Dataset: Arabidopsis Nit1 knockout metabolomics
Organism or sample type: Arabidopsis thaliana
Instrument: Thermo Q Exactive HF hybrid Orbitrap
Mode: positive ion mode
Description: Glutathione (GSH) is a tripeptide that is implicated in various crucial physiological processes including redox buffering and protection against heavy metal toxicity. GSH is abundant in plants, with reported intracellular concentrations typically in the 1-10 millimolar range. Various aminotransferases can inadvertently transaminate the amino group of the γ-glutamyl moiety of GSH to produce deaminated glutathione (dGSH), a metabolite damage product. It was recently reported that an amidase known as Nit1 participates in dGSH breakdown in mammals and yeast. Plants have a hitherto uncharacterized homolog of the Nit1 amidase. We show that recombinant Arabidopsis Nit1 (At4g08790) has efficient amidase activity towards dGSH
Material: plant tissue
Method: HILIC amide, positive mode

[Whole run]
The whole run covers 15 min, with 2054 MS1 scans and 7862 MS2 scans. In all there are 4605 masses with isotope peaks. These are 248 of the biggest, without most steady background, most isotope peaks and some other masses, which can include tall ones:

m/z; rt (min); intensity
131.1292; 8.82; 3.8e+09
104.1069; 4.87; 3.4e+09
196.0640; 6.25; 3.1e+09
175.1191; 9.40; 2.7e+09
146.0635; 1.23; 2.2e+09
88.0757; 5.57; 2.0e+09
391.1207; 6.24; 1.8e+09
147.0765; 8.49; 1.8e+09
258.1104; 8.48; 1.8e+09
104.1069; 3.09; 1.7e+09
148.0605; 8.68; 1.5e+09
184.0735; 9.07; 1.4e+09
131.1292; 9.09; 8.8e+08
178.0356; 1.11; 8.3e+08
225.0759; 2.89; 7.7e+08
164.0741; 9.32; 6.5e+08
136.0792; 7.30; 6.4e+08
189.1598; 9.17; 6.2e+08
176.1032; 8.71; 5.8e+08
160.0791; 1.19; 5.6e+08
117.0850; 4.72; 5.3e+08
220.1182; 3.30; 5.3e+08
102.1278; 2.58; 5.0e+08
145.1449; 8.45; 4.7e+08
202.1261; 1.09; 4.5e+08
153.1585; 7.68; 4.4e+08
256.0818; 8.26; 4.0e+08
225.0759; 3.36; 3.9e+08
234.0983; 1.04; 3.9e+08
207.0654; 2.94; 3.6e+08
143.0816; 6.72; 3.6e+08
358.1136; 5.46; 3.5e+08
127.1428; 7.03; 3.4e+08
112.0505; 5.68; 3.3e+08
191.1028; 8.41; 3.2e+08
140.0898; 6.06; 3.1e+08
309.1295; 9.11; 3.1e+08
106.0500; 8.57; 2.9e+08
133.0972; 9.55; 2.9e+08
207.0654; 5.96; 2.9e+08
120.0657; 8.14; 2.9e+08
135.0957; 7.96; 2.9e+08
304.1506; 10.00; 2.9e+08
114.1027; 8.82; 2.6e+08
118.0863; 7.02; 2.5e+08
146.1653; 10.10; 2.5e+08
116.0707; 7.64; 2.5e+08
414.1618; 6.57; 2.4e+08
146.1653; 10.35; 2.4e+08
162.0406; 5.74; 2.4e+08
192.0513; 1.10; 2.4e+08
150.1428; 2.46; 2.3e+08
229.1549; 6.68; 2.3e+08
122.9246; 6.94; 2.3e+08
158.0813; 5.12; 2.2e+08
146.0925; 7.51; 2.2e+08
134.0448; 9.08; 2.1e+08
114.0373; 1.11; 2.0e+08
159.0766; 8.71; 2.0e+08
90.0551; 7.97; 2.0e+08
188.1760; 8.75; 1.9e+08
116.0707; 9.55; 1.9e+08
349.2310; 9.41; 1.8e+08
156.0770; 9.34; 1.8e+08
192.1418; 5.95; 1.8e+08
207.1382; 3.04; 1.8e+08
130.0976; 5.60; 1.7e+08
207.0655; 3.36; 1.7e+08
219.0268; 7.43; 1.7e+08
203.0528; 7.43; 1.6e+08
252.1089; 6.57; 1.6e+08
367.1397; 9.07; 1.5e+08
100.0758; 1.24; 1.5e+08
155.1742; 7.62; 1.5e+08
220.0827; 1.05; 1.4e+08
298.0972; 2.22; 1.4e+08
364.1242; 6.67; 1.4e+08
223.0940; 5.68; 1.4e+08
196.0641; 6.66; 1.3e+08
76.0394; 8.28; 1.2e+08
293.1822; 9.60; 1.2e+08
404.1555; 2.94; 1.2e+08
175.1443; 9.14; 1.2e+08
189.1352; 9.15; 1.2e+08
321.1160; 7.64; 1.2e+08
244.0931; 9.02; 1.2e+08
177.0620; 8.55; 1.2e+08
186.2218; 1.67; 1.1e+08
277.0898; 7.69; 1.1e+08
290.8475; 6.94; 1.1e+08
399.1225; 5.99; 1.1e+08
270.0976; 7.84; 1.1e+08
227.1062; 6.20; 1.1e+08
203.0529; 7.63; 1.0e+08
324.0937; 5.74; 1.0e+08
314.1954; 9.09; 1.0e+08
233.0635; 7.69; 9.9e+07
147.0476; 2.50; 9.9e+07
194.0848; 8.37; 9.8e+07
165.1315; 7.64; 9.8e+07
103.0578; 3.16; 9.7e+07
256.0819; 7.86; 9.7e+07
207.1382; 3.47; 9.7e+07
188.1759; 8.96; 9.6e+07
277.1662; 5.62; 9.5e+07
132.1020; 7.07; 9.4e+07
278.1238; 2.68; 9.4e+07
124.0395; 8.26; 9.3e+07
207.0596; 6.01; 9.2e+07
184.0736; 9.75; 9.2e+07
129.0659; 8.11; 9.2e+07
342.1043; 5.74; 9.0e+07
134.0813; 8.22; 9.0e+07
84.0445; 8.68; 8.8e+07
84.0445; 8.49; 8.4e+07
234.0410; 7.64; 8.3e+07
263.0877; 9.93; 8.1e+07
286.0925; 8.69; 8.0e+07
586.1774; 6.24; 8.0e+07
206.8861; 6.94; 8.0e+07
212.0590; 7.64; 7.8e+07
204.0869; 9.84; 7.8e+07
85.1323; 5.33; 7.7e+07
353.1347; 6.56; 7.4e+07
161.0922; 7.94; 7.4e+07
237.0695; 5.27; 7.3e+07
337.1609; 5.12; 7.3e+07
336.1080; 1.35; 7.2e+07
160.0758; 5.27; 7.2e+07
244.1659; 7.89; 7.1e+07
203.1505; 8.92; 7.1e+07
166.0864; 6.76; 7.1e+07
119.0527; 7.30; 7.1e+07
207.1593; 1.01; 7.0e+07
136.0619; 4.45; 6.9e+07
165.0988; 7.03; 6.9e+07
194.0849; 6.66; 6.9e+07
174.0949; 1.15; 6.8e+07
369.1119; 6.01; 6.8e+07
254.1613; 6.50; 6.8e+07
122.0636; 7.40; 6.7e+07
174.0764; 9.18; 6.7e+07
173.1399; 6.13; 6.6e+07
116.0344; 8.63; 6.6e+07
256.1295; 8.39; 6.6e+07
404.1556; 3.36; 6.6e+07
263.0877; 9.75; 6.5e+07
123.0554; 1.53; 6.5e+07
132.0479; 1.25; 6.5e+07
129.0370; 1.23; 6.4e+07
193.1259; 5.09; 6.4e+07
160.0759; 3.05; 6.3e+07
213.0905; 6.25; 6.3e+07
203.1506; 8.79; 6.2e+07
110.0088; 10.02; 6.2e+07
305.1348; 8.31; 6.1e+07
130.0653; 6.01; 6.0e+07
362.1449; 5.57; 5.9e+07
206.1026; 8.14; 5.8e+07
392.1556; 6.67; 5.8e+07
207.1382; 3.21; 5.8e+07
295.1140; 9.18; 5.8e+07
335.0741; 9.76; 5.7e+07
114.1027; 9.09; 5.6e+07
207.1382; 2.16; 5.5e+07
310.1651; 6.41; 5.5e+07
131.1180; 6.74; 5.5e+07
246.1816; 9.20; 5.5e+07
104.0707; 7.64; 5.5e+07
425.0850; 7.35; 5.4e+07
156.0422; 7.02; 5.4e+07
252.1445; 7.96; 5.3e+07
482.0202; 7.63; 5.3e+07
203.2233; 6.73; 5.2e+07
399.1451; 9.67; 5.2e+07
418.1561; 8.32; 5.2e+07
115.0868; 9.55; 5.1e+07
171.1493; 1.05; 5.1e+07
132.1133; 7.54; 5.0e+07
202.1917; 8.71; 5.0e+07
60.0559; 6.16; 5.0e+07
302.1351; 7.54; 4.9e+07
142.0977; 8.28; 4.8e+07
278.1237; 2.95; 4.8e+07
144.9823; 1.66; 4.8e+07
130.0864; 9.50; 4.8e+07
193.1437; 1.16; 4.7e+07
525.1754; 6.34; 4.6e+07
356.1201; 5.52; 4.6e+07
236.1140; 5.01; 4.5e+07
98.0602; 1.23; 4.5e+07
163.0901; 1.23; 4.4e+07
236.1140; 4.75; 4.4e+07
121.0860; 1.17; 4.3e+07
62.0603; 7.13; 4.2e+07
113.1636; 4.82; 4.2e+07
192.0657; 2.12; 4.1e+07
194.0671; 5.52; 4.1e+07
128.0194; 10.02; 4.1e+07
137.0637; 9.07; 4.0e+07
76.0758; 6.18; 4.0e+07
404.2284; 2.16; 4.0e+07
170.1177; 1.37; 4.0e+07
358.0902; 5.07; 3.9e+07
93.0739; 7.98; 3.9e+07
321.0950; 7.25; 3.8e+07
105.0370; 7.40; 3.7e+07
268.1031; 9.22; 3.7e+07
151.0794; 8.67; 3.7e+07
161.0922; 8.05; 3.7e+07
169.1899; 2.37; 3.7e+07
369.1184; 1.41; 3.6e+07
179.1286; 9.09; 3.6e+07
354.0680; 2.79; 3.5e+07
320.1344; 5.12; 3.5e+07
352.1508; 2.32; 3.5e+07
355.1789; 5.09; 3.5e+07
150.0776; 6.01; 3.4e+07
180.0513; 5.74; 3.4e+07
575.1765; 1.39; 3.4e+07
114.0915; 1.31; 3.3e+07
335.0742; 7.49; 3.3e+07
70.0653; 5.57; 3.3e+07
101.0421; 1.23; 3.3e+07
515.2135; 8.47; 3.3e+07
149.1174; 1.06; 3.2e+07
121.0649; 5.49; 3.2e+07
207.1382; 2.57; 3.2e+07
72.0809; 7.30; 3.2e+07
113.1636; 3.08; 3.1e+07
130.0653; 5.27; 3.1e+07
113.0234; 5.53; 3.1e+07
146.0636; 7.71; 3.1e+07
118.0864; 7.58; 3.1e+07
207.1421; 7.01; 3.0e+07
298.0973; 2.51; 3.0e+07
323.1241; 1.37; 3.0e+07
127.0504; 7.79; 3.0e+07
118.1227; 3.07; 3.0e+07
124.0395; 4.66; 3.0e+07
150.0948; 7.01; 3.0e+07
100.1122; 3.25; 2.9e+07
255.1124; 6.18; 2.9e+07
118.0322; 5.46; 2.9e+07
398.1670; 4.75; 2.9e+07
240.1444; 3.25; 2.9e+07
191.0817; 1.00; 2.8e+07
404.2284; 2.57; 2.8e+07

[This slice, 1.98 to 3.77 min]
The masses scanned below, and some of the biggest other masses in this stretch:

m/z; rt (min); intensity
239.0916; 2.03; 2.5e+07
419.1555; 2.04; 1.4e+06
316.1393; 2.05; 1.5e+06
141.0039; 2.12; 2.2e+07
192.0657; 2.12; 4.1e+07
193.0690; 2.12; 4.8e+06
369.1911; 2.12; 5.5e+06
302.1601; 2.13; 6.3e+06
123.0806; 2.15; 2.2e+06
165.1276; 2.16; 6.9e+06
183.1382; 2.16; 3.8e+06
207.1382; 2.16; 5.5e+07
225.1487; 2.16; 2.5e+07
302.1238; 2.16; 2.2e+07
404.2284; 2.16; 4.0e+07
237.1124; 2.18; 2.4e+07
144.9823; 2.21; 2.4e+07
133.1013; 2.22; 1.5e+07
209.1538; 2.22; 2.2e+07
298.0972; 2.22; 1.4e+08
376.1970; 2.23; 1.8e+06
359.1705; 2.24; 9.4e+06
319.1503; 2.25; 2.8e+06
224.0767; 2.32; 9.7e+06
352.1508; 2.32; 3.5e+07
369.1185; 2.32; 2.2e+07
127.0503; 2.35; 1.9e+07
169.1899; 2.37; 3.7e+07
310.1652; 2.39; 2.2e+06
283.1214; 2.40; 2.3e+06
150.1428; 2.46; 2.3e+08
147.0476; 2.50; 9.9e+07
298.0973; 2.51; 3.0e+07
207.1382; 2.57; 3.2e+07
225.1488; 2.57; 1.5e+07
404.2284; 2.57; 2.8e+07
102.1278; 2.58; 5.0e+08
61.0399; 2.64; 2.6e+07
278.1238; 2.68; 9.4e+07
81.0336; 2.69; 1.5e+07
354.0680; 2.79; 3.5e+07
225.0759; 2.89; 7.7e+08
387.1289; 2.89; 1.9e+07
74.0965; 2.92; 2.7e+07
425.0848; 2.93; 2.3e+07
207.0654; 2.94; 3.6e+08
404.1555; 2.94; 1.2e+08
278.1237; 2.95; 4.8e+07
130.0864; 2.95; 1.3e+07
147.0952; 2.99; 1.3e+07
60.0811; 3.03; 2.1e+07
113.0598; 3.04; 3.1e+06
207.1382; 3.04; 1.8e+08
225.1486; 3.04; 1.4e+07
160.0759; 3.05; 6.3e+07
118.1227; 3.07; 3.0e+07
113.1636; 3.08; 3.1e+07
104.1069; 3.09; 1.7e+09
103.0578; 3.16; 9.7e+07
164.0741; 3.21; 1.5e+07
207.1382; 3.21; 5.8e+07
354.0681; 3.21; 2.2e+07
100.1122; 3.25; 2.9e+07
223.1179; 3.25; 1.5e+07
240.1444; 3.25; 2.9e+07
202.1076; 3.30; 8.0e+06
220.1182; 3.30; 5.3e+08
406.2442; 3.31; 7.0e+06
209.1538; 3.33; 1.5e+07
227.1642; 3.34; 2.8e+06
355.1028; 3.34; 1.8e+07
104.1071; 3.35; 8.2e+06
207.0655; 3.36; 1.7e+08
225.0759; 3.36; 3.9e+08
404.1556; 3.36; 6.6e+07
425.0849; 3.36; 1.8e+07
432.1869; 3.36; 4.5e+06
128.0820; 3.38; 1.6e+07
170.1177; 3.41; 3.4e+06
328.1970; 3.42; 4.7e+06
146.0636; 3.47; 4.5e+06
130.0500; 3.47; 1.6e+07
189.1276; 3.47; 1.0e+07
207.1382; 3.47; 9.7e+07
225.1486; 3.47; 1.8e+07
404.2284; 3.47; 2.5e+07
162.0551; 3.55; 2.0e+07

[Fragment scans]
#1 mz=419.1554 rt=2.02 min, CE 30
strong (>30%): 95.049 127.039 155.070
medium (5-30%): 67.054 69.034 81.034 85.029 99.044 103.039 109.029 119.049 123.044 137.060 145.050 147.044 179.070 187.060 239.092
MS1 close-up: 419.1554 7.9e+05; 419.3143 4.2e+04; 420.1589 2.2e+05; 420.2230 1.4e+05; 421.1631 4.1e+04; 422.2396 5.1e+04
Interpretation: Likely formula C18H26O11 ([M+H]+, ion C18H27O11+). Confidence 0.88.
Fragment ions:
239.092: C12H15O5+ loss of C6H12O6
187.060: C8H11O5+
179.070: C10H11O3+
155.070: C8H11O3+
147.044: C9H7O2+
145.050: C6H9O4+
137.060: C8H9O2+
127.039: C6H7O3+
123.044: C7H7O2+
119.049: C8H7O+
109.029: C6H5O2+
103.039: C4H7O3+
99.044: C5H7O2+
95.049: C6H7O+
85.029: C4H5O2+
81.034: C5H5O+
69.034: C4H5O+
67.054: C5H7+

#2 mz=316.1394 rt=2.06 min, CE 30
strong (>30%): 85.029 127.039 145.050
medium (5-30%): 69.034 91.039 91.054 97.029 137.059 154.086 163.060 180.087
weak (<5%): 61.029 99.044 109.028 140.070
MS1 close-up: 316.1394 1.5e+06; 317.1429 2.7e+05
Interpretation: The ion is C14H22NO7+. Confidence 1.00. Class: Organooxygen compounds.
Fragment ions:
180.087: C6H14NO5+ loss of C8H8O2
163.060: C6H11O5+ loss of C8H11NO2
154.086: C8H12NO2+ loss of C6H10O5
145.050: C6H9O4+ loss of C8H13NO3
137.059: C8H9O2+ loss of C6H13NO5
127.039: C6H7O3+ loss of C8H15NO4
97.029: C5H5O2+
91.054: C7H7+
91.039: C3H7O3+
85.029: C4H5O2+
69.034: C4H5O+
61.029: C2H5O2+

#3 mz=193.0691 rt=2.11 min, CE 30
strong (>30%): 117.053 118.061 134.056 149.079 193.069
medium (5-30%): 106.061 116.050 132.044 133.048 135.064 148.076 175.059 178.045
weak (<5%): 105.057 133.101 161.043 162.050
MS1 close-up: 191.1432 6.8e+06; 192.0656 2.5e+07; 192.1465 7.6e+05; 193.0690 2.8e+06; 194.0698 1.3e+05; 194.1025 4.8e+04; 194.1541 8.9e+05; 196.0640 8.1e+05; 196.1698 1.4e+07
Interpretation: Precursor loses H2O to 175.059, CO2 to 149.079, C2H4O2 to 133.048.

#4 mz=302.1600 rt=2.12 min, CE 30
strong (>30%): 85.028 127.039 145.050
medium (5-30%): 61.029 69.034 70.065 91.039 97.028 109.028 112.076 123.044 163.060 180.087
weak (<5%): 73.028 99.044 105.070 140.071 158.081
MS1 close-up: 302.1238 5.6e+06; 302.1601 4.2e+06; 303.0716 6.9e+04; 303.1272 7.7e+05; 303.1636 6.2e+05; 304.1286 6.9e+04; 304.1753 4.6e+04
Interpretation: The ion is C14H24NO6+. Confidence 1.00. Class: Organooxygen compounds.
Fragment ions:
180.087: C6H14NO5+ loss of C8H10O
163.060: C6H11O5+ loss of C8H13NO
158.081: C7H12NO3+ loss of C7H12O3
145.050: C6H9O4+ loss of C8H15NO2
127.039: C6H7O3+ loss of C8H17NO3
123.044: C7H7O2+ loss of C7H17NO4
109.028: C6H5O2+ loss of C8H19NO4
99.044: C5H7O2+
97.028: C5H5O2+
91.039: C3H7O3+
85.028: C4H5O2+
69.034: C4H5O+
61.029: C2H5O2+

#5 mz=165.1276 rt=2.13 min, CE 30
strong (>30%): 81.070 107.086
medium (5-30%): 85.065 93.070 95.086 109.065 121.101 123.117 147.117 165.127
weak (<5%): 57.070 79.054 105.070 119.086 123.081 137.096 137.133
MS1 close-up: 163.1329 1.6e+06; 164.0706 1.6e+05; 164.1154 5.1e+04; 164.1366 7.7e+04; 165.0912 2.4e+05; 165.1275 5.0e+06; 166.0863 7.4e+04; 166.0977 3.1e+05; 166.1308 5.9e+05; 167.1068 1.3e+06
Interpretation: The ion is C11H17O+. Confidence 1.00.
Fragment ions:
165.127: C11H17O+ precursor
147.117: C11H15+ loss of H2O
123.117: C9H15+ loss of C2H2O
123.081: C8H11O+ loss of C3H6
121.101: C9H13+ loss of C2H4O
109.065: C7H9O+ loss of C4H8
107.086: C8H11+ loss of C3H6O
105.070: C8H9+ loss of C3H8O
95.086: C7H11+ loss of C4H6O
93.070: C7H9+ loss of C4H8O
85.065: C5H9O+ loss of C6H8
81.070: C6H9+ loss of C5H8O
79.054: C6H7+ loss of C5H10O
57.070: C4H9+ loss of C7H8O

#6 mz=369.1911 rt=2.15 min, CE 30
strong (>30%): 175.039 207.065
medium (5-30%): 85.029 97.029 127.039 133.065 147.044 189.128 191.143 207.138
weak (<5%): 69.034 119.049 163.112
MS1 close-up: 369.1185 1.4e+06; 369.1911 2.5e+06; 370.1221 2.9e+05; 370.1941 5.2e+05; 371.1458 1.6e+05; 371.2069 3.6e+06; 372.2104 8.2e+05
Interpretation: Tentative composition C19H29O7+. Confidence 0.81.
Fragment ions:
207.138: C13H19O2+ loss of C6H10O5
207.065: C11H11O4+ loss of C8H18O3
191.143: C13H19O+ loss of C6H10O6
189.128: C13H17O+ loss of C6H12O6
175.039: C10H7O3+
163.112: C11H15O+
147.044: C9H7O2+
133.065: C9H9O+
127.039: C6H7O3+
119.049: C8H7O+
97.029: C5H5O2+
85.029: C4H5O2+
69.034: C4H5O+

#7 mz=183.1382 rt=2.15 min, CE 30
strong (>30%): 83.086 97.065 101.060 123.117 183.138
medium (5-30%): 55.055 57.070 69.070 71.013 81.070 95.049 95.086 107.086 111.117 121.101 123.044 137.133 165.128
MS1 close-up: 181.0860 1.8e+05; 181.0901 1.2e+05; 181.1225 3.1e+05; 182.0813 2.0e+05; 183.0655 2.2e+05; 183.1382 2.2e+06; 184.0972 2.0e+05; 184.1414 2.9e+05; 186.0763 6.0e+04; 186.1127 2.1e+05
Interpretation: The ion is C11H19O2+. Confidence 1.00.
Fragment ions:
183.138: C11H19O2+ precursor
165.128: C11H17O+ loss of H2O
137.133: C10H17+ loss of CH2O2
123.117: C9H15+ loss of C2H4O2
121.101: C9H13+ loss of C2H6O2
111.117: C8H15+ loss of C3H4O2
107.086: C8H11+ loss of C3H8O2
101.060: C5H9O2+ loss of C6H10
97.065: C6H9O+ loss of C5H10O
95.086: C7H11+ loss of C4H8O2
95.049: C6H7O+ loss of C5H12O
83.086: C6H11+ loss of C5H8O2
81.070: C6H9+ loss of C5H10O2
71.013: C3H3O2+ loss of C8H16
69.070: C5H9+ loss of C6H10O2
57.070: C4H9+ loss of C7H10O2
55.055: C4H7+ loss of C7H12O2

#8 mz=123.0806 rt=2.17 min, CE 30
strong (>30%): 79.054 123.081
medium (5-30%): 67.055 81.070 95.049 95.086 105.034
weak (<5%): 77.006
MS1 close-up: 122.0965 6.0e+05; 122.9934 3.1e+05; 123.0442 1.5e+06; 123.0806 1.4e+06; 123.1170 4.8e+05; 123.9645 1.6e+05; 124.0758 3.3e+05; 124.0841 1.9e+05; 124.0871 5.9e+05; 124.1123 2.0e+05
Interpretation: Likely formula C8H10O ([M+H]+, ion C8H11O+). Confidence 0.97.
Fragment ions:
123.081: C8H11O+ precursor
95.086: C7H11+ loss of CO
95.049: C6H7O+ loss of C2H4
81.070: C6H9+ loss of C2H2O
79.054: C6H7+ loss of C2H4O
67.055: C5H7+ loss of C3H4O
Candidates for C8H10O [M+H]+, with the chance of each:
4-Ethylphenol, CCc1ccc(O)cc1, p=0.14
1-Phenylethanol, CC(O)c1ccccc1, p=0.07
2-Ethylphenol, CCc1ccccc1O, p=0.04
2-Methylbenzyl alcohol, Cc1ccccc1CO, p=0.03
none of these, p=0.72

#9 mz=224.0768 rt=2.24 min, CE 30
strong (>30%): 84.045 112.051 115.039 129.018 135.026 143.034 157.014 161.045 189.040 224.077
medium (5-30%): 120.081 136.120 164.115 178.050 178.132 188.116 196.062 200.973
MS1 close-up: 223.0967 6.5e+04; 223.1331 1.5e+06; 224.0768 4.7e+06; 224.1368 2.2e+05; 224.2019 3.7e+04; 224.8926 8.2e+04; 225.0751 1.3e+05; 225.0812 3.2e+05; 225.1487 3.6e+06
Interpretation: The ion is C7H14NO7+. Confidence 0.99.
Fragment ions:
224.077: C7H14NO7+ precursor
189.040: C7H9O6+ loss of H2O + NH3
161.045: C6H9O5+ loss of CH5NO2
157.014: C6H5O5+
143.034: C6H7O4+
129.018: C5H5O4+
115.039: C5H7O3+ loss of C2H7NO4

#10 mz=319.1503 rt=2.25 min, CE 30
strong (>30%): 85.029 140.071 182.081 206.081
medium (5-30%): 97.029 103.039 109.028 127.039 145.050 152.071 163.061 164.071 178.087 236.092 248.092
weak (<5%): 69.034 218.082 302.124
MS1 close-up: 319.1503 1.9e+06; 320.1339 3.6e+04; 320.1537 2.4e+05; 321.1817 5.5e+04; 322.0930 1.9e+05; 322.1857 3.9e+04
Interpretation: Likely formula C13H19NO7 ([M+NH4]+, ion C13H23N2O7+). Confidence 0.92.
Fragment ions:
302.124: C13H20NO7+ loss of NH3
248.092: C13H14NO4+
236.092: C12H14NO4+
218.082: C12H12NO3+
206.081: C11H12NO3+
182.081: C9H12NO3+ loss of C4H11NO4
178.087: C10H12NO2+
164.071: C9H10NO2+
163.061: C6H11O5+ loss of C7H12N2O2
152.071: C8H10NO2+ loss of C5H13NO5
145.050: C6H9O4+ loss of C7H14N2O3
140.071: C7H10NO2+ loss of C6H13NO5
127.039: C6H7O3+ loss of C7H16N2O4
109.028: C6H5O2+
103.039: C4H7O3+
97.029: C5H5O2+
85.029: C4H5O2+
Candidates for C13H19NO7 [M+NH4]+, with the chance of each:
CCC1=C(C)C(=O)N(C2OC(CO)C(O)C(O)C2O)C1=O, p=0.41
none of these, p=0.59

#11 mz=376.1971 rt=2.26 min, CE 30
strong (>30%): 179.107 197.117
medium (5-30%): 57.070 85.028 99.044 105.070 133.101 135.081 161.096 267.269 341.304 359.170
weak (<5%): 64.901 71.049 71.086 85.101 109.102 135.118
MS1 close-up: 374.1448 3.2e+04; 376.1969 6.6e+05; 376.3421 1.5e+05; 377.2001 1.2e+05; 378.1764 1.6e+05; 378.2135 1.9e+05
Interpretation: The ion is C17H30NO8+. Confidence 1.00.
Fragment ions:
359.170: C17H27O8+ loss of NH3
197.117: C11H17O3+ loss of C6H13NO5
179.107: C11H15O2+ loss of C6H15NO6
161.096: C11H13O+
135.118: C10H15+
135.081: C9H11O+
133.101: C10H13+
105.070: C8H9+
99.044: C5H7O2+
85.028: C4H5O2+
71.086: C5H11+
57.070: C4H9+

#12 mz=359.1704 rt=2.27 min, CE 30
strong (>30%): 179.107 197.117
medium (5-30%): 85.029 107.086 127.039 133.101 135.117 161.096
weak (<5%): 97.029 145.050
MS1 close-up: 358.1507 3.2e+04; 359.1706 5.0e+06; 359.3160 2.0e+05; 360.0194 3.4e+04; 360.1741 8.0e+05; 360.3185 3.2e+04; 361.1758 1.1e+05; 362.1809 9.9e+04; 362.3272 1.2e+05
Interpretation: Tentatively CC1(C)CC(OC2OC(CO)C(O)C(O)C2O)CC2(C)OC(=O)C=C12 or a related isomer (C17H26O8, [M+H]+). Confidence 0.62.
Fragment ions:
197.117: C11H17O3+ loss of C6H10O5
179.107: C11H15O2+ loss of C6H12O6
161.096: C11H13O+ loss of C6H14O7
145.050: C6H9O4+
135.117: C10H15+
133.101: C10H13+
127.039: C6H7O3+
107.086: C8H11+
97.029: C5H5O2+
85.029: C4H5O2+

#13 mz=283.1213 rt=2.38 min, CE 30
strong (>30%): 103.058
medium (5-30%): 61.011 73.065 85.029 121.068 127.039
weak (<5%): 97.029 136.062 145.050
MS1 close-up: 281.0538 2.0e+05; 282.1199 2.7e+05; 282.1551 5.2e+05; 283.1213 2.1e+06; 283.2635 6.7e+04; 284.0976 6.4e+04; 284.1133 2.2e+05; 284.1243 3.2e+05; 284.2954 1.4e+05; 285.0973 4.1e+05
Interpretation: Likely formula C11H22O6S ([M+H]+, ion C11H23O6S+). Confidence 0.99.
Fragment ions:
127.039: C6H7O3+
121.068: C5H13OS+ loss of C6H10O5
103.058: C5H11S+ loss of C6H12O6
85.029: C4H5O2+
73.065: C4H9O+
61.011: C2H5S+
Candidates for C11H22O6S [M+H]+, with the chance of each:
CSCCCCOC1OC(CO)C(O)C(O)C1O (in silico), p=0.12
none of these, p=0.88

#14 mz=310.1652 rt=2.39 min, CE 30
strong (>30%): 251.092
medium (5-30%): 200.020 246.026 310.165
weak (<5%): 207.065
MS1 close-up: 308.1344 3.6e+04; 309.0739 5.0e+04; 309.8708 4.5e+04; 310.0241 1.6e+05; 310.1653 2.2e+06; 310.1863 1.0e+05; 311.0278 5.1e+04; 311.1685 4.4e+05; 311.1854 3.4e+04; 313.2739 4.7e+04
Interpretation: C16H24NO5, seen as [M]+; assigned to Sinapine, COc1cc(C=CC(=O)OCC[N+](C)(C)C)cc(OC)c1O. Confidence 0.94.
Fragment ions:
310.165: C16H24NO5+ precursor
251.092: C13H15O5+ from *CCOC(=O)C=Cc1cc(OC)c(O)c(OC)c1
207.065: C11H11O4+ from *C(=O)C=Cc1cc(OC)c(O)c(OC)c1
Candidates for C16H24NO5 [M]+, with the chance of each:
Sinapine, COc1cc(C=CC(=O)OCC[N+](C)(C)C)cc(OC)c1O, p=0.94
none of these, p=0.06

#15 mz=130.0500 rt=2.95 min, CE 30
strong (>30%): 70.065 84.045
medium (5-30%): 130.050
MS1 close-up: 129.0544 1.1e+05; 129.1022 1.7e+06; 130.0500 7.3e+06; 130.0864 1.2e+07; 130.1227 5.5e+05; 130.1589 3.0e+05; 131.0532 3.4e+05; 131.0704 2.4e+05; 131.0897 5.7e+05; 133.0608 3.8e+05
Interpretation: Likely formula C5H7NO3 ([M+H]+, ion C5H8NO3+). Confidence 0.78. The spectrum may be mixed.
Fragment ions:
130.050: C5H8NO3+ precursor
84.045: C4H6NO+ loss of CH2O2

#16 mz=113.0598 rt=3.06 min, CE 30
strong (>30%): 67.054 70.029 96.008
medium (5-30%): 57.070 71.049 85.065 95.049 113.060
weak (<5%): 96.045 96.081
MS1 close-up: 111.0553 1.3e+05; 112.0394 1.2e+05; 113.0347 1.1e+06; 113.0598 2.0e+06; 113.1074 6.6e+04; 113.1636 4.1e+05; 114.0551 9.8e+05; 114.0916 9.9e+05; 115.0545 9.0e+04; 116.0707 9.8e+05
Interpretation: Likely formula C6H8O2 ([M+H]+, ion C6H9O2+).

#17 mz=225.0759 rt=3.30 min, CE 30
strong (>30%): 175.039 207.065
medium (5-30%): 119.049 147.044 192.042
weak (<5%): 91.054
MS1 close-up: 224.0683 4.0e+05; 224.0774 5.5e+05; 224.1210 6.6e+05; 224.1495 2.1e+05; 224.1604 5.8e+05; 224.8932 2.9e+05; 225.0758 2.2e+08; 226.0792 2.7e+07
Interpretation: Level 2: Sinapic acid | C11H12O5 | [M+H]+ | COc1cc(C=CC(=O)O)cc(OC)c1O.
Fragment ions:
207.065: C11H11O4+ loss of H2O
192.042: C10H8O4+•
175.039: C10H7O3+
147.044: C9H7O2+ coumaroyl acylium
119.049: C8H7O+ loss of C3H6O4
91.054: C7H7+ benzyl/tropylium

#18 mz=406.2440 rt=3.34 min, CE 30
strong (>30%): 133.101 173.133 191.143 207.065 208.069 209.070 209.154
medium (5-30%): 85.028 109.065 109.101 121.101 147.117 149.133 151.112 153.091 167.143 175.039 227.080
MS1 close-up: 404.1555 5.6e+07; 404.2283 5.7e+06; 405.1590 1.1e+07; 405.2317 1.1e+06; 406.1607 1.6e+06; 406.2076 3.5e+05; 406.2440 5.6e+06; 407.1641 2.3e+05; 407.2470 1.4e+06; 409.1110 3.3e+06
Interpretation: Likely formula C19H32O8 ([M+NH4]+, ion C19H36NO8+). Confidence 0.98.
Fragment ions:
209.154: C13H21O2+ loss of C6H15NO6
207.065: C11H11O4+
191.143: C13H19O+
175.039: C10H7O3+
173.133: C13H17+
167.143: C11H19O+
153.091: C9H13O2+
151.112: C10H15O+
149.133: C11H17+
147.117: C11H15+
133.101: C10H13+
121.101: C9H13+
109.101: C8H13+
109.065: C7H9O+
85.028: C4H5O2+

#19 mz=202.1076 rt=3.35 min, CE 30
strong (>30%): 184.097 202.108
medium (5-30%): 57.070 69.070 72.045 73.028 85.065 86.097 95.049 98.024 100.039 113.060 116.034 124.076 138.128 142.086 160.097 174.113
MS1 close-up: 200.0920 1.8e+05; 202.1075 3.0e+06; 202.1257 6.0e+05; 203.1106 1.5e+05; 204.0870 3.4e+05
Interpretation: The ion is C9H16NO4+. Confidence 1.00.
Fragment ions:
202.108: C9H16NO4+ precursor
184.097: C9H14NO3+ loss of H2O
174.113: C8H16NO3+ loss of CO
160.097: C7H14NO3+ loss of C2H2O
142.086: C7H12NO2+ loss of C2H4O2
124.076: C7H10NO+ loss of C2H6O3
116.034: C4H6NO3+ loss of C5H10O
113.060: C6H9O2+ loss of C3H7NO2
100.039: C4H6NO2+ loss of C5H10O2
98.024: C4H4NO2+ loss of C5H12O2
95.049: C6H7O+ loss of C3H9NO3
86.097: C5H12N+ loss of C4H4O4
85.065: C5H9O+ loss of C4H7NO3
73.028: C3H5O2+ loss of C6H11NO2
72.045: C3H6NO+ loss of C6H10O3
69.070: C5H9+ loss of C4H7NO4
57.070: C4H9+ loss of C5H7NO4

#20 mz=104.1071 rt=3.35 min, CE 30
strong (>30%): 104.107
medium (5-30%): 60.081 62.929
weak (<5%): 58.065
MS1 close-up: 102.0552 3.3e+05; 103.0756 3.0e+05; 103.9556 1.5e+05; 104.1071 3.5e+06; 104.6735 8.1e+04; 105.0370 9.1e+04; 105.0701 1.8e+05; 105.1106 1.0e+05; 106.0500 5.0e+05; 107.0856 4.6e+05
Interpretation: C5H14NO, seen as [M]+; assigned to Choline, C[N+](C)(C)CCO. Confidence 0.91.
Fragment ions:
104.107: C5H14NO+ precursor
60.081: C3H10N+ protonated trimethylamine
58.065: C3H8N+ dimethyliminium
Candidates for C5H14NO [M]+, with the chance of each:
Choline, C[N+](C)(C)CCO, p=0.91
none of these, p=0.09

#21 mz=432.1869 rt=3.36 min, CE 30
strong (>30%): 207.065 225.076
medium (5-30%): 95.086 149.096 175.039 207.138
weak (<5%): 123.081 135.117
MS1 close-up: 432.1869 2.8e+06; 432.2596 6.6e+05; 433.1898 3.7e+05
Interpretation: Likely formula C19H26O10 ([M+NH4]+, ion C19H30NO10+). Confidence 0.98.
Fragment ions:
225.076: C11H13O5+
207.138: C13H19O2+
207.065: C11H11O4+
175.039: C10H7O3+
149.096: C10H13O+
123.081: C8H11O+
95.086: C7H11+
Candidates for C19H26O10 [M+NH4]+, with the chance of each:
CCOC1OC(COC(=O)C=Cc2cc(OC)c(O)c(OC)c2)C(O)C(O)C1O (in silico), p=0.14
CCOC1OC(CO)C(O)C(O)C1OC(=O)C=Cc1cc(OC)c(O)c(OC)c1, p=0.05
none of these, p=0.81

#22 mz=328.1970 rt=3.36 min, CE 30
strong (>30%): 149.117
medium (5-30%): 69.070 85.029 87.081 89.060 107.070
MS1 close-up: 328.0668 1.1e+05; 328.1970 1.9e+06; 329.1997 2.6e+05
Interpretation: Likely formula C13H26O8 ([M+NH4]+, ion C13H30NO8+). Confidence 1.00.
Fragment ions:
149.117: C7H17O3+ loss of C6H13NO5
107.070: C4H11O3+
89.060: C4H9O2+
87.081: C5H11O+
85.029: C4H5O2+
69.070: C5H9+
Candidates for C13H26O8 [M+NH4]+, with the chance of each:
CCCOCCOCCOC1OC(CO)C(O)C(O)C1O (in silico), p=0.11
none of these, p=0.89

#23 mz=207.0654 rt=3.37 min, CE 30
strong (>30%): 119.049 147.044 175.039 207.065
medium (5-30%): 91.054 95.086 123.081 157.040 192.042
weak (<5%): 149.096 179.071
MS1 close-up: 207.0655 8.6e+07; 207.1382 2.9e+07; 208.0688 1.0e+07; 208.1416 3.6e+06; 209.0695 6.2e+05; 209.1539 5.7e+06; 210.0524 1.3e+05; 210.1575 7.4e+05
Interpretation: Comes out with scan 17, and the two masses fit one molecule, C11H12O5, as [M+H]+ there and [M+H-H2O]+ here. That would make the ion C11H11O4+.
Fragment ions:
207.065: C11H11O4+ precursor
192.042: C10H8O4+•
179.071: C10H11O3+ loss of CO
175.039: C10H7O3+ loss of CH4O
147.044: C9H7O2+ loss of C2H4O2
123.081: C8H11O+ loss of C3O3
119.049: C8H7O+ loss of C3H4O3
91.054: C7H7+ loss of C4H4O4

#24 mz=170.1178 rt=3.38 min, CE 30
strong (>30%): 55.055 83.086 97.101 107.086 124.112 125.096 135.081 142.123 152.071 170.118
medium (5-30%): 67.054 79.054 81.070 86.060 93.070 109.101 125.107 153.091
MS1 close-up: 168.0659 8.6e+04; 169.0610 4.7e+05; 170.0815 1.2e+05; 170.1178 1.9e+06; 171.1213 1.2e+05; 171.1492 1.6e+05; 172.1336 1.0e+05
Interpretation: The ion is C9H16NO2+. Confidence 1.00.
Fragment ions:
170.118: C9H16NO2+ precursor
153.091: C9H13O2+ loss of NH3
142.123: C8H16NO+ loss of CO
135.081: C9H11O+ loss of H2O + NH3
125.096: C8H13O+ loss of CH3NO
124.112: C8H14N+ loss of CH2O2
109.101: C8H13+ loss of CH3NO2
107.086: C8H11+ loss of CH5NO2
97.101: C7H13+ loss of C2H3NO2
93.070: C7H9+ loss of C2H7NO2
86.060: C4H8NO+ loss of C5H8O
83.086: C6H11+ loss of C3H5NO2
81.070: C6H9+ loss of C3H7NO2
79.054: C6H7+ loss of C3H9NO2
67.054: C5H7+ loss of C4H9NO2
55.055: C4H7+ loss of C5H9NO2

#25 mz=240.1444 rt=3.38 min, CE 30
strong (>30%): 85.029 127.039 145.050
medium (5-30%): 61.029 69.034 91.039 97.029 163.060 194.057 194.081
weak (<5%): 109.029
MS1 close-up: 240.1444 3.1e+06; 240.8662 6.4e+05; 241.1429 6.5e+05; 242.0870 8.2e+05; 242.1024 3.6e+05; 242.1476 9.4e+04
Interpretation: Likely formula C9H18O6 ([M+NH4]+, ion C9H22NO6+). Confidence 0.99. Class: Organooxygen compounds.
Fragment ions:
163.060: C6H11O5+
145.050: C6H9O4+
127.039: C6H7O3+
109.029: C6H5O2+
97.029: C5H5O2+
91.039: C3H7O3+ loss of C6H15NO3
85.029: C4H5O2+
69.034: C4H5O+
61.029: C2H5O2+ loss of C7H17NO4
Candidates for C9H18O6 [M+NH4]+, with the chance of each:
2-(hydroxymethyl)-6-propan-2-yloxyoxane-3,4,5-triol, CC(C)OC1OC(CO)C(O)C(O)C1O, p=0.39
2-(hydroxymethyl)-6-propoxyoxane-3,4,5-triol, CCCOC1OC(CO)C(O)C(O)C1O, p=0.22
none of these, p=0.39

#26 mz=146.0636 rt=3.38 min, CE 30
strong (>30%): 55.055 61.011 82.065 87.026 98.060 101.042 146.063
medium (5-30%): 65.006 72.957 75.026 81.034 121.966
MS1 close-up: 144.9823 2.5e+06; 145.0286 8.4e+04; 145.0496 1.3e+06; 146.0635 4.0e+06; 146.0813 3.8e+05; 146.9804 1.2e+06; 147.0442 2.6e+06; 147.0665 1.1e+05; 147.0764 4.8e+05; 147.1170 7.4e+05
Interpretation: The ion is C6H12NOS+. Confidence 1.00.
Fragment ions:
146.063: C6H12NOS+ precursor
101.042: C5H9S+ loss of CH3NO
98.060: C5H8NO+ loss of CH4S
87.026: C4H7S+ loss of C2H5NO
82.065: C5H8N+ loss of CH4OS
81.034: C5H5O+
75.026: C3H7S+ loss of C3H5NO
65.006: CH5OS+ loss of C5H7N
61.011: C2H5S+ loss of C4H7NO
55.055: C4H7+ loss of C2H5NOS

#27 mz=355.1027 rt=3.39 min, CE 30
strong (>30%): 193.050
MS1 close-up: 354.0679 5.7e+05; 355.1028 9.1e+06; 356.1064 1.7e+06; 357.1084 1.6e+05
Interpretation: The ion is C16H19O9+. Confidence 0.99.
Fragment ions:
193.050: C10H9O4+ loss of C6H10O5
Candidates for C16H18O9 [M+H]+, with the chance of each:
Scopolin, COc1cc2ccc(=O)oc2cc1OC1OC(CO)C(O)C(O)C1O, p=0.16
none of these, p=0.84

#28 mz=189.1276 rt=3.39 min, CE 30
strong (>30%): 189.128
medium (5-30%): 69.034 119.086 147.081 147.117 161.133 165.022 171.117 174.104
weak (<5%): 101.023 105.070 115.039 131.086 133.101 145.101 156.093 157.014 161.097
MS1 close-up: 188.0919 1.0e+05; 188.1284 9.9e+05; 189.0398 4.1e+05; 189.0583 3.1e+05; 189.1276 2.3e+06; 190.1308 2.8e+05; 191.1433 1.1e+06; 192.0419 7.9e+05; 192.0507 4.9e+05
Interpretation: The ion is C13H17O+. Possibly formed in the source. Confidence 0.99.
Fragment ions:
189.128: C13H17O+ precursor
174.104: C12H14O+•
171.117: C13H15+ loss of H2O
161.133: C12H17+ loss of CO
161.097: C11H13O+ loss of C2H4
156.093: C12H12+•
147.117: C11H15+ loss of C2H2O
147.081: C10H11O+ loss of C3H6
145.101: C11H13+ loss of C2H4O
133.101: C10H13+ loss of C3H4O
131.086: C10H11+ loss of C3H6O
119.086: C9H11+ loss of C4H6O
105.070: C8H9+ loss of C5H8O
69.034: C4H5O+ loss of C9H12

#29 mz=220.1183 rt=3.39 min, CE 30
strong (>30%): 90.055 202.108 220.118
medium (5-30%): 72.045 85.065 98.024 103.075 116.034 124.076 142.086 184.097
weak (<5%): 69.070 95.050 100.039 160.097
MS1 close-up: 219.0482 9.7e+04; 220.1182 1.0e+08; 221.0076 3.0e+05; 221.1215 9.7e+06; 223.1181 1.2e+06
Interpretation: [M+H]+, C9H17NO5, C(CC(=O)O)NC(=O)C(O)C(C)(C)CO, pantothenic acid [level 2].
Fragment ions:
220.118: C9H18NO5+ precursor
202.108: C9H16NO4+ loss of H2O
184.097: C9H14NO3+ loss of 2 H2O
160.097: C7H14NO3+ from *CNC(=O)C(O)C(C)(C)CO
142.086: C7H12NO2+ loss of C2H6O3
124.076: C7H10NO+
116.034: C4H6NO3+ from *C(=O)NCCC(=O)O
103.075: C5H11O2+ from *C(O)C(C)(C)CO
100.039: C4H6NO2+ loss of C5H12O3
98.024: C4H4NO2+
95.050: C6H7O+
90.055: C3H8NO2+ loss of C6H10O3
85.065: C5H9O+ loss of C4H9NO4
72.045: C3H6NO+ loss of C6H12O4
69.070: C5H9+ loss of C4H9NO5

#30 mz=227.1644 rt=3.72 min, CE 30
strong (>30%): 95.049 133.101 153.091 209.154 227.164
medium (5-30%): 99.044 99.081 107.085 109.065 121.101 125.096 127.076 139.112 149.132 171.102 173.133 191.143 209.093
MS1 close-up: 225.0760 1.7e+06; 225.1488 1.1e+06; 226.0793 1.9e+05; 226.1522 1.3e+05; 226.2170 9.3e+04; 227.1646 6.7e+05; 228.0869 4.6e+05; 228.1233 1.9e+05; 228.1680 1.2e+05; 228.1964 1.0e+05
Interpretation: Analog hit: 7-methylidene-10-oxo-4-propan-2-ylundec-5-enoic acid | C=C(C=CC(CCC(=O)O)C(C)C)CCC(C)=O | [M+H]+ | delta -26.0157 | -C2H2. Likely C13H22O3, observed as [M+H]+. Treat the relationship as a lead only.
Fragment ions:
227.164: C13H23O3+ precursor
209.154: C13H21O2+ loss of H2O
191.143: C13H19O+ loss of 2 H2O
173.133: C13H17+ loss of 3 H2O
153.091: C9H13O2+ loss of C4H10O
149.132: C11H17+ loss of C2H6O3
139.112: C9H15O+ loss of C4H8O2
133.101: C10H13+
127.076: C7H11O2+ loss of C6H12O
121.101: C9H13+ loss of C4H10O3
109.065: C7H9O+ loss of C6H14O2
107.085: C8H11+ loss of C5H12O3
99.044: C5H7O2+ loss of C8H16O
95.049: C6H7O+ loss of C7H16O2

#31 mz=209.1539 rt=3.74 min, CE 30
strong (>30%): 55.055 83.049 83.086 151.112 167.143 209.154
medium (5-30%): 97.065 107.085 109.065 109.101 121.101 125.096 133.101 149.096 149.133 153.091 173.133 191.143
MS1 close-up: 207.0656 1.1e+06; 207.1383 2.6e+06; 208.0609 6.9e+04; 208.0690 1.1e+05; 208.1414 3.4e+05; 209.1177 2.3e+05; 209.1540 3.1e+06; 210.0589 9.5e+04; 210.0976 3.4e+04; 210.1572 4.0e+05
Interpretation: Comes out with scan 30, and together they fit one molecule, C13H22O3, as [M+H]+ there and [M+H-H2O]+ here. So this ion is probably C13H21O2+.
Fragment ions:
209.154: C13H21O2+ precursor
191.143: C13H19O+ loss of H2O
173.133: C13H17+ loss of 2 H2O
167.143: C11H19O+ loss of C2H2O
153.091: C9H13O2+ loss of C4H8
151.112: C10H15O+ loss of C3H6O
149.133: C11H17+ loss of C2H4O2
149.096: C10H13O+ loss of C3H8O
133.101: C10H13+ loss of C3H8O2
125.096: C8H13O+ loss of C5H8O
121.101: C9H13+ loss of C4H8O2
109.101: C8H13+ loss of C5H8O2
109.065: C7H9O+ loss of C6H12O
107.085: C8H11+ loss of C5H10O2
97.065: C6H9O+ loss of C7H12O
83.086: C6H11+ loss of C7H10O2
83.049: C5H7O+ loss of C8H14O
55.055: C4H7+ loss of C9H14O2

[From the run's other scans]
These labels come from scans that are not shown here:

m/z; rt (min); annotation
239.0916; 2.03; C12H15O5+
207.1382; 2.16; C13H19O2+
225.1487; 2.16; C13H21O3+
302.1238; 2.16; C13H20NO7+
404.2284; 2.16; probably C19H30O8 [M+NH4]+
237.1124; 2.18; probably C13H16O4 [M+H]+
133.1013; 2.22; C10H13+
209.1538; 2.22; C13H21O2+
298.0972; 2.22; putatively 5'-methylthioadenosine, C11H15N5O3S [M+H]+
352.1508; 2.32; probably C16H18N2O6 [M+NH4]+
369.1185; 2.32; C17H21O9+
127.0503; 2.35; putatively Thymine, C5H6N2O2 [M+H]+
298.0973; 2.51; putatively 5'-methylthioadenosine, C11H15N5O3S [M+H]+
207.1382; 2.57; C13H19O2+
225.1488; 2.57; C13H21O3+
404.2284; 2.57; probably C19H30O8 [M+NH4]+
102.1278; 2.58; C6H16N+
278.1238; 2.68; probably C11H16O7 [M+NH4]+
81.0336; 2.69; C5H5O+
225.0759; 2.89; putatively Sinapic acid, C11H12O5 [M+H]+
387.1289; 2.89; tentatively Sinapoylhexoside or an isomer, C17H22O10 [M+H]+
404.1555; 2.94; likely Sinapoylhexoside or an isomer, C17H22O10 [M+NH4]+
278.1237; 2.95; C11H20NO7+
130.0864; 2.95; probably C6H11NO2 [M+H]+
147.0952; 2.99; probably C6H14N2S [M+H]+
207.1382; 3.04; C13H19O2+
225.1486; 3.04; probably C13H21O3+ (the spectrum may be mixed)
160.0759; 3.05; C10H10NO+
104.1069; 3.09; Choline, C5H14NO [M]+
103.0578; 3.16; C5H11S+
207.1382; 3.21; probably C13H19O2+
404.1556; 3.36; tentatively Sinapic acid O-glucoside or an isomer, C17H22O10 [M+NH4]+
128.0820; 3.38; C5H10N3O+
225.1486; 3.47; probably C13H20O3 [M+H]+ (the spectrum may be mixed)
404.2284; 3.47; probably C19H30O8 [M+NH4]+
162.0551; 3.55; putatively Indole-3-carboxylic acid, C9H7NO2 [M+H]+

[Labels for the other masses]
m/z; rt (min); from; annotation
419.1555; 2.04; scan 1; probably C18H26O11 [M+H]+
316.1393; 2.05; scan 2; C14H22NO7+
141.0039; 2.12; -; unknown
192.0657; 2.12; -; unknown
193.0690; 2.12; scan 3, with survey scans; probably an isotope peak of 192.0657
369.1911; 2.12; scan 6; tentatively C19H29O7+
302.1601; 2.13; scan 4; C14H24NO6+
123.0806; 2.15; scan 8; probably C8H10O [M+H]+
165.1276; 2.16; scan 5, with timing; C11H17O+, probably an in-source fragment of the molecule that gives 183.1382 (C11H19O2+)
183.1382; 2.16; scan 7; C11H19O2+
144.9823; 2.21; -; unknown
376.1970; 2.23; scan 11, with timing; probably [M+NH4]+ of the molecule that gives 359.1705 (C17H26O8)
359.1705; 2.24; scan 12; tentatively CC1(C)CC(OC2OC(CO)C(O)C(O)C2O)CC2(C)OC(=O)C=C12 or an isomer, C17H26O8 [M+H]+
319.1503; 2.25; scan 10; probably C13H19NO7 [M+NH4]+
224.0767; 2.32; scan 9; C7H14NO7+
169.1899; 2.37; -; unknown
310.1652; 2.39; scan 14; Sinapine, C16H24NO5 [M]+
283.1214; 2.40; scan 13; probably C11H22O6S [M+H]+
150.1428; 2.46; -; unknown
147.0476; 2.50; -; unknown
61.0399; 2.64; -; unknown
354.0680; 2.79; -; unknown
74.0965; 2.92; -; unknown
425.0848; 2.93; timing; probably [M+K]+ of the molecule that gives 404.1555 (likely Sinapoylhexoside or an isomer)
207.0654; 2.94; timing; probably [M+H-H2O]+ of the molecule that gives 225.0759 (putatively Sinapic acid)
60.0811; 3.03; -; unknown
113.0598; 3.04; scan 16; probably C6H8O2 [M+H]+
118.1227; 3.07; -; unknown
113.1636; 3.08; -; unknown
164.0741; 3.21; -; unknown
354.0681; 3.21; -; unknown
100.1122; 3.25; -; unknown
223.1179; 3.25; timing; probably [M+H]+ of the molecule that gives 240.1444 (C9H18O6)
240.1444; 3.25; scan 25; probably C9H18O6 [M+NH4]+
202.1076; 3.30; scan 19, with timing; probably [M+H-H2O]+ of the molecule that gives 220.1182 (putatively pantothenic acid)
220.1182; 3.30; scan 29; putatively pantothenic acid, C9H17NO5 [M+H]+
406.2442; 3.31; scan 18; probably C19H32O8 [M+NH4]+
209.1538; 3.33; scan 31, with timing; probably [M+H-H2O]+ of the molecule that gives 227.1642 (C13H22O3)
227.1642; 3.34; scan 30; probably C13H22O3 [M+H]+
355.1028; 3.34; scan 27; C16H19O9+
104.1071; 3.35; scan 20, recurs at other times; Choline, C5H14NO [M]+ (perhaps background, or a peak's tail)
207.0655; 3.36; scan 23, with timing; probably [M+H-H2O]+ of the molecule that gives 225.0759 (putatively Sinapic acid)
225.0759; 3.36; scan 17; putatively Sinapic acid, C11H12O5 [M+H]+
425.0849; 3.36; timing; probably [M+K]+ of the molecule that gives 404.1556 (tentatively Sinapic acid O-glucoside or an isomer)
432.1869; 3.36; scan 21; probably C19H26O10 [M+NH4]+
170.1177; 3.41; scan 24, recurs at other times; C9H16NO2+ (perhaps background, or a peak's tail)
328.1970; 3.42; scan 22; probably C13H26O8 [M+NH4]+
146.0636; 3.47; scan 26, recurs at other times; C6H12NOS+ (perhaps background, or a peak's tail)
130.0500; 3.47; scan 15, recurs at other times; probably C5H7NO3 [M+H]+ (the spectrum may be mixed) (perhaps background, or a peak's tail)
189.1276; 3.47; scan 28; C13H17O+
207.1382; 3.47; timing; probably [M+H-H2O]+ of the molecule that gives 225.1486 (C13H20O3)

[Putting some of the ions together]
- At 2.24 min, 2 masses probably come from one molecule, tentatively CC1(C)CC(OC2OC(CO)C(O)C(O)C2O)CC2(C)OC(=O)C=C12 or an isomer (C17H26O8): 359.1705 [M+H]+ and 376.1970 [M+NH4]+.
- At 2.89 min, 2 masses probably come from one molecule, putatively Sinapic acid (C11H12O5): 225.0759 [M+H]+ and 207.0654 [M+H-H2O]+.
- At 2.94 min, 2 masses probably come from one molecule, likely Sinapoylhexoside or an isomer (C17H22O10): 404.1555 [M+NH4]+ and 425.0848 [M+K]+.
- At 3.25 min, 2 masses probably come from one molecule, C9H18O6: 240.1444 [M+NH4]+ and 223.1179 [M+H]+.
- At 3.30 min, 2 masses probably come from one molecule, putatively pantothenic acid (C9H17NO5): 220.1182 [M+H]+ and 202.1076 [M+H-H2O]+.
- At 3.34 min, 2 masses probably come from one molecule, C13H22O3: 227.1642 [M+H]+ and 209.1538 [M+H-H2O]+.
- At 3.36 min, 2 masses probably come from one molecule, putatively Sinapic acid (C11H12O5): 225.0759 [M+H]+ and 207.0655 [M+H-H2O]+.
- At 3.36 min, 2 masses probably come from one molecule, tentatively Sinapic acid O-glucoside or an isomer (C17H22O10): 404.1556 [M+NH4]+ and 425.0849 [M+K]+.
- At 3.47 min, 2 masses probably come from one molecule, C13H20O3: 225.1486 [M+H]+ and 207.1382 [M+H-H2O]+.